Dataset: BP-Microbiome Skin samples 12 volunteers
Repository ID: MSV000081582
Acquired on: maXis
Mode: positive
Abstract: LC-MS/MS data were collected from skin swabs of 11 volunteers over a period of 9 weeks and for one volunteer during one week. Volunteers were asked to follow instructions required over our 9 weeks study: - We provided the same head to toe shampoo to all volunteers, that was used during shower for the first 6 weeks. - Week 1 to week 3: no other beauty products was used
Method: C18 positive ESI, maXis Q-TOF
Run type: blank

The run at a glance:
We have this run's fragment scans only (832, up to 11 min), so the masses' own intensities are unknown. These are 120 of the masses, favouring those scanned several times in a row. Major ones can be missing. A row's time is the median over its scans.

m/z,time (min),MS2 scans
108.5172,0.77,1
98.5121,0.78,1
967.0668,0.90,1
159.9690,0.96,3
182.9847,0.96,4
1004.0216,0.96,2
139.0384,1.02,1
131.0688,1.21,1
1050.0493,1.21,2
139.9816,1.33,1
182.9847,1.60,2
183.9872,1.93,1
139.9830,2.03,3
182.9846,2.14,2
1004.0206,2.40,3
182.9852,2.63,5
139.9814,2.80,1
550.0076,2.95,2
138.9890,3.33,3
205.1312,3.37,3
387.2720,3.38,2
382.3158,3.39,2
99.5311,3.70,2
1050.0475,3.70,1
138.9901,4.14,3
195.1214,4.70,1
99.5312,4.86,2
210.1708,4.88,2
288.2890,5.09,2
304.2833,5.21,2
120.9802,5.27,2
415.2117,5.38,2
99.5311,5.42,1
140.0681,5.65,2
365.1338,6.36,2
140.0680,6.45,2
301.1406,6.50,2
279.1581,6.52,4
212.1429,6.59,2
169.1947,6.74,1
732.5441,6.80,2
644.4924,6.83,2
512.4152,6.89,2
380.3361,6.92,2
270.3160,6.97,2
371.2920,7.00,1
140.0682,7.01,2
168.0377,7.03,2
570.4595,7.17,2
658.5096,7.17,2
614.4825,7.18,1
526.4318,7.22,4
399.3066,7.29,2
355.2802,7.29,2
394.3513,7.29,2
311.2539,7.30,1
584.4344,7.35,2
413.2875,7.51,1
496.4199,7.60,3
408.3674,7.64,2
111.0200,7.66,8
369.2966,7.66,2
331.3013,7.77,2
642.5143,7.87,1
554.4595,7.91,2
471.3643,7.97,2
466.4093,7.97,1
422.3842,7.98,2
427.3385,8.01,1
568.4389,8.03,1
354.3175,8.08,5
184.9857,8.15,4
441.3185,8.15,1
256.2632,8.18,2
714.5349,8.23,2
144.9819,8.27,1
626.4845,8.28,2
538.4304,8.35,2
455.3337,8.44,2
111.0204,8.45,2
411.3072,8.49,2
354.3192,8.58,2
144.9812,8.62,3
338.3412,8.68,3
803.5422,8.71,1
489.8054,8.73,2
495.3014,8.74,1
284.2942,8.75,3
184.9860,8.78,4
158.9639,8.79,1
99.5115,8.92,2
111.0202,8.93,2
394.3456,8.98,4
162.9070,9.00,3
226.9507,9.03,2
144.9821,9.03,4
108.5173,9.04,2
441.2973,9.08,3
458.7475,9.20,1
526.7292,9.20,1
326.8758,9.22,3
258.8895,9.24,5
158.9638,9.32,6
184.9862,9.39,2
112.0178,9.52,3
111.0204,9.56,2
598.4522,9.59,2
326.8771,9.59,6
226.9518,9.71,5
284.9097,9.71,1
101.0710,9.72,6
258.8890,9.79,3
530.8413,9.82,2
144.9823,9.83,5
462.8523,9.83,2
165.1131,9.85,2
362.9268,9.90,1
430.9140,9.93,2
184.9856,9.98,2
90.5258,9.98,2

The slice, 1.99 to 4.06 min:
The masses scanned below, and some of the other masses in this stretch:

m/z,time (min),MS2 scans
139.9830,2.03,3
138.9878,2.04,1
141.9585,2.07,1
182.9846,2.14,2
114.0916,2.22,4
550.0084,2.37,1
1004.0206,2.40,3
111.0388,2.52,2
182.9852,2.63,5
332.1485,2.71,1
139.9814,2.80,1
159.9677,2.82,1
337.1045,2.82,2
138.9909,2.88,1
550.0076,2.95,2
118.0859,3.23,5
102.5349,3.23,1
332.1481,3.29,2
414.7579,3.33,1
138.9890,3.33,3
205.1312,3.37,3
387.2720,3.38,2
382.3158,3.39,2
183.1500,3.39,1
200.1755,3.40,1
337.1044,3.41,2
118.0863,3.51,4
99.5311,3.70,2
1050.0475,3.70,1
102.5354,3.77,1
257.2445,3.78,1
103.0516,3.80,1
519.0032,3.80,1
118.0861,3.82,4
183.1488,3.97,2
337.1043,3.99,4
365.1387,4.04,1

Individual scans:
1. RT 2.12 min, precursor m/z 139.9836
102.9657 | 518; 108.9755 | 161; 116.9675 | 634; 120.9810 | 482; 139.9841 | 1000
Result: Likely inorganic or metal-containing ion. (p = 0.80)

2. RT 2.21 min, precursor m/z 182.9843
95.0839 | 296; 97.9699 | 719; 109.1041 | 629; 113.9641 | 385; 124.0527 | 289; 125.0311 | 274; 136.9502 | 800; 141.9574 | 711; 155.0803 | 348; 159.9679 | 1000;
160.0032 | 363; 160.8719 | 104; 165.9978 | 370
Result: Likely inorganic or metal-containing ion. This scan alone may not settle the call. (p = 0.77)

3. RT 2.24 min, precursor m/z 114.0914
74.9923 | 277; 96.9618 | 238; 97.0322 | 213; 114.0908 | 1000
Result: Ion formula probably C6H12NO+.

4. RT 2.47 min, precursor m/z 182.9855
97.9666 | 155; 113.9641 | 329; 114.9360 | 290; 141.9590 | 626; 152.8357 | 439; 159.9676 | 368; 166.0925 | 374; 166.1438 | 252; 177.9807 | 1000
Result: Likely inorganic or metal-containing ion. This scan alone may not settle the call. (p = 0.77)

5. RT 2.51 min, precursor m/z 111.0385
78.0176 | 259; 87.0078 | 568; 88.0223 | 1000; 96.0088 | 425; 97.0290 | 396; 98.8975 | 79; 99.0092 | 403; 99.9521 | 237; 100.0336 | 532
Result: Unassigned.

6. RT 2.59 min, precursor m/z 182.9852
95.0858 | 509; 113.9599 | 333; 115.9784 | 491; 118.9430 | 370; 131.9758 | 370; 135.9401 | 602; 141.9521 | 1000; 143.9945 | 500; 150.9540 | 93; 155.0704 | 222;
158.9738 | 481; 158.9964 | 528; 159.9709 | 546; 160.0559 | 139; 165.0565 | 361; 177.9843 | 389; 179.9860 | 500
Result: Likely inorganic or metal-containing ion. This scan alone may not settle the call. (p = 0.78)

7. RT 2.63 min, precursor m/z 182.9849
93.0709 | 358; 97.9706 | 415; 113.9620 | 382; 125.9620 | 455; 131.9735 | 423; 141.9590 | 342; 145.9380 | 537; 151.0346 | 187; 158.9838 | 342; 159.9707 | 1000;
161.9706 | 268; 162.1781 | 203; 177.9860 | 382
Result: Likely inorganic or metal-containing ion. This scan alone may not settle the call. (p = 0.77)

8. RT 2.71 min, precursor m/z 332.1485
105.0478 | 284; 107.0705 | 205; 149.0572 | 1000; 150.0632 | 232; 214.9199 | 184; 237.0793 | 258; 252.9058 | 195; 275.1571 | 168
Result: Ion formula probably C18H22NO5+. This scan alone may not settle the call. Much of the strong signal is not assigned to this ion.

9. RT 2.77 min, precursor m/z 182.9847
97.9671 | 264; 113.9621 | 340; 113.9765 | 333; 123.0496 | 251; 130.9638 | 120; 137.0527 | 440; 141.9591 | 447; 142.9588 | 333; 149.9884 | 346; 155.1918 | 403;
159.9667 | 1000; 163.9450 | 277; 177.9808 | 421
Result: Likely inorganic or metal-containing ion. This scan alone may not settle the call. (p = 0.78)

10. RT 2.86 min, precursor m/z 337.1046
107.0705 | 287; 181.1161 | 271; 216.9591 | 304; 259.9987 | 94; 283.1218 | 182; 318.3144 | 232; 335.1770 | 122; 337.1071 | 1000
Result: Ion formula probably C18H18NaO5+. This ion alone may not settle the call.

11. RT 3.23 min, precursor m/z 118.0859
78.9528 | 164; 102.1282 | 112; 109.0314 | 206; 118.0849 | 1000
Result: Ion formula probably C5H12NO2+. This scan alone may not settle the call.

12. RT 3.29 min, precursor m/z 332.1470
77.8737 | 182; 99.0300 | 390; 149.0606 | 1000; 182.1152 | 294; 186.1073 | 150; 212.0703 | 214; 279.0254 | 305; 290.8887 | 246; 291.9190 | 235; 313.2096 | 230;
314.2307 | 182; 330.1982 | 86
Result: Ion formula probably C18H22NO5+. This scan alone may not settle the call.

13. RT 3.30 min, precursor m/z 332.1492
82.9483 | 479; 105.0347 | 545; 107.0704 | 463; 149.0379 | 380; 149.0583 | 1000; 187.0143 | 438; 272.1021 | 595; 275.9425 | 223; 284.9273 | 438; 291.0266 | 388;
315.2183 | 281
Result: Ion formula probably C18H22NO5+. (p = 0.65).
Fragment ions: 105.0347 C7H5O+; 107.0704 C4H11O3+; 149.0583 C9H9O2+

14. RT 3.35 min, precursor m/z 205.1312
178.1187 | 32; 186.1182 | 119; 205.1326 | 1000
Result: Ion formula probably C10H18N2NaO+. This scan alone may not settle the call.

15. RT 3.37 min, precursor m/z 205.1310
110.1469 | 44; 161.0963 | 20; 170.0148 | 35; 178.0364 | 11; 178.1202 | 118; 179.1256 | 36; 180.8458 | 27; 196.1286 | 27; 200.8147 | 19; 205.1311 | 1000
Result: Ion formula C10H18N2NaO+; adduct and structure open. This ion alone may not settle the call.

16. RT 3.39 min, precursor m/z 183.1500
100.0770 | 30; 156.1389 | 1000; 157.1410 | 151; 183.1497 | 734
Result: Ion C10H19N2O+, likely [M+H]+ of C10H18N2O; structure open. (p = 0.97).
Fragment ions: 156.1389 C9H18NO+ (loss of HCN); 183.1497 C10H19N2O+ (precursor)

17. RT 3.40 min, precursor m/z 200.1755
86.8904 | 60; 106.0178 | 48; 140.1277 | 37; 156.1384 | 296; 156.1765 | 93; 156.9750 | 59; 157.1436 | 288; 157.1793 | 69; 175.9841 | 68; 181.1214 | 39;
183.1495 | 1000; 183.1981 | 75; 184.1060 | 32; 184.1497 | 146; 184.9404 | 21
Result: Ion formula C10H22N3O+; adduct and structure open. This ion alone may not settle the call. (p = 0.98).
Fragment ions: 156.1384 C9H18NO+ (loss of CH4N2); 183.1495 C10H19N2O+ (loss of NH3)

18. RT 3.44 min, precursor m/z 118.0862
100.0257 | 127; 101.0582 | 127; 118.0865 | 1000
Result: Ion formula C5H12NO2+; adduct and structure open. (p = 0.99).
Fragment ions: 101.0582 C5H9O2+ (loss of NH3); 118.0865 C5H12NO2+ (precursor)

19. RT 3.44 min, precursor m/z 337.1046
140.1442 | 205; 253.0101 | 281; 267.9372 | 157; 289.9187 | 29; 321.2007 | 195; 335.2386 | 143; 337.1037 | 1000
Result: Ion formula probably C18H18NaO5+. This ion alone may not settle the call.

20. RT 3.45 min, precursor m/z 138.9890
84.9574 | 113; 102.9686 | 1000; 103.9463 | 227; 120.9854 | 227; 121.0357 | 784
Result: Likely inorganic or metal-containing ion. This scan alone may not settle the call. (p = 0.68)

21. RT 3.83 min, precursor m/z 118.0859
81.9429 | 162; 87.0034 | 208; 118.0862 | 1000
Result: Ion formula C5H12NO2+; adduct and structure open. This scan alone may not settle the call.

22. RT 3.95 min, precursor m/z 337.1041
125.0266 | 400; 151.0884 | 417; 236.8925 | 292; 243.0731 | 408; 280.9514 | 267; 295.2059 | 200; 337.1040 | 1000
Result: Ion formula probably C18H18NaO5+. This ion alone may not settle the call. Much of the strong signal is not assigned to this ion.

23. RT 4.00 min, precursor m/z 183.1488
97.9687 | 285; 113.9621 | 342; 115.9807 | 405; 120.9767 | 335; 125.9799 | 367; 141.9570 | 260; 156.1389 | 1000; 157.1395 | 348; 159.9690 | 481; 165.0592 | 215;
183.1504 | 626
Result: Ion formula C10H19N2O+; adduct and structure open. This scan alone may not settle the call. Much of the strong signal is not assigned to this ion.

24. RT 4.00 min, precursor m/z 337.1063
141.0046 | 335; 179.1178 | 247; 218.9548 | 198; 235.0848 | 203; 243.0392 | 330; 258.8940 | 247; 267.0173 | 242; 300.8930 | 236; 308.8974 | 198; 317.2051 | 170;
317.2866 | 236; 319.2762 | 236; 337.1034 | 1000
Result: Ion formula probably C18H18NaO5+. This ion alone may not settle the call. Much of the strong signal is not assigned to this ion.

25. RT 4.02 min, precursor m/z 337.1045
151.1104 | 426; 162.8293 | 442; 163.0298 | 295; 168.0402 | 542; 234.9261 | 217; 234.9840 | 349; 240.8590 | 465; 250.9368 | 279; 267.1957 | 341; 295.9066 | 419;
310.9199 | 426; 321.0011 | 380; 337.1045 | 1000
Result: Ion formula probably C18H18NaO5+. This ion alone may not settle the call. Much of the strong signal is not assigned to this ion.

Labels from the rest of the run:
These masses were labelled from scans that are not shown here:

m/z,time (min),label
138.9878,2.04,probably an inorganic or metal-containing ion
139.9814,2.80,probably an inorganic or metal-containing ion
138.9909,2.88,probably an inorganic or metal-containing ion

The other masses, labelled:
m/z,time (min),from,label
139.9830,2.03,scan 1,probably an inorganic or metal-containing ion
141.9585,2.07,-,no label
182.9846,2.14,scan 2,probably an inorganic or metal-containing ion
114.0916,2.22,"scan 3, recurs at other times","tentatively C6H12NO+ (perhaps background, or a peak's tail)"
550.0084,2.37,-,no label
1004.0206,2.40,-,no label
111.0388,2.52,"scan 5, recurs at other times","no label (perhaps background, or a peak's tail)"
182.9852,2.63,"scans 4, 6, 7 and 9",probably an inorganic or metal-containing ion
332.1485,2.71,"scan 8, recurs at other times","tentatively C18H22NO5+ (the spectrum may be mixed) (perhaps background, or a peak's tail)"
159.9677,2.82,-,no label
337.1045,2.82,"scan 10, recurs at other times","tentatively C18H18NaO5+ (perhaps background, or a peak's tail)"
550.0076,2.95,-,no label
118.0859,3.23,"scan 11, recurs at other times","tentatively C5H12NO2+ (perhaps background, or a peak's tail)"
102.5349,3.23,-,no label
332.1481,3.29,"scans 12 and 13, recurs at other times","tentatively C18H22NO5+ (perhaps background, or a peak's tail)"
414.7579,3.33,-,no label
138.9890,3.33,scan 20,probably an inorganic or metal-containing ion
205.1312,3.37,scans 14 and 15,tentatively C10H18N2NaO+
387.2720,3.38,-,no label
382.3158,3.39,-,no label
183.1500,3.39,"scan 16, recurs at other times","probably C10H18N2O [M+H]+ (perhaps background, or a peak's tail)"
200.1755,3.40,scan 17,probably C10H22N3O+
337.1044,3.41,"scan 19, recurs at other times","tentatively C18H18NaO5+ (perhaps background, or a peak's tail)"
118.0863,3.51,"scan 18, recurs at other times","C5H12NO2+ (perhaps background, or a peak's tail)"
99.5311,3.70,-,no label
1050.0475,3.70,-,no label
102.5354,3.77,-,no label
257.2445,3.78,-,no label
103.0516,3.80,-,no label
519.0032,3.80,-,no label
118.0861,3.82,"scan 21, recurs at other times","probably C5H12NO2+ (perhaps background, or a peak's tail)"
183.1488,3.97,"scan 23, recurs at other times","probably C10H19N2O+ (the spectrum may be mixed) (perhaps background, or a peak's tail)"
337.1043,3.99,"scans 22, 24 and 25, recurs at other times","tentatively C18H18NaO5+ (the spectrum may be mixed) (perhaps background, or a peak's tail)"
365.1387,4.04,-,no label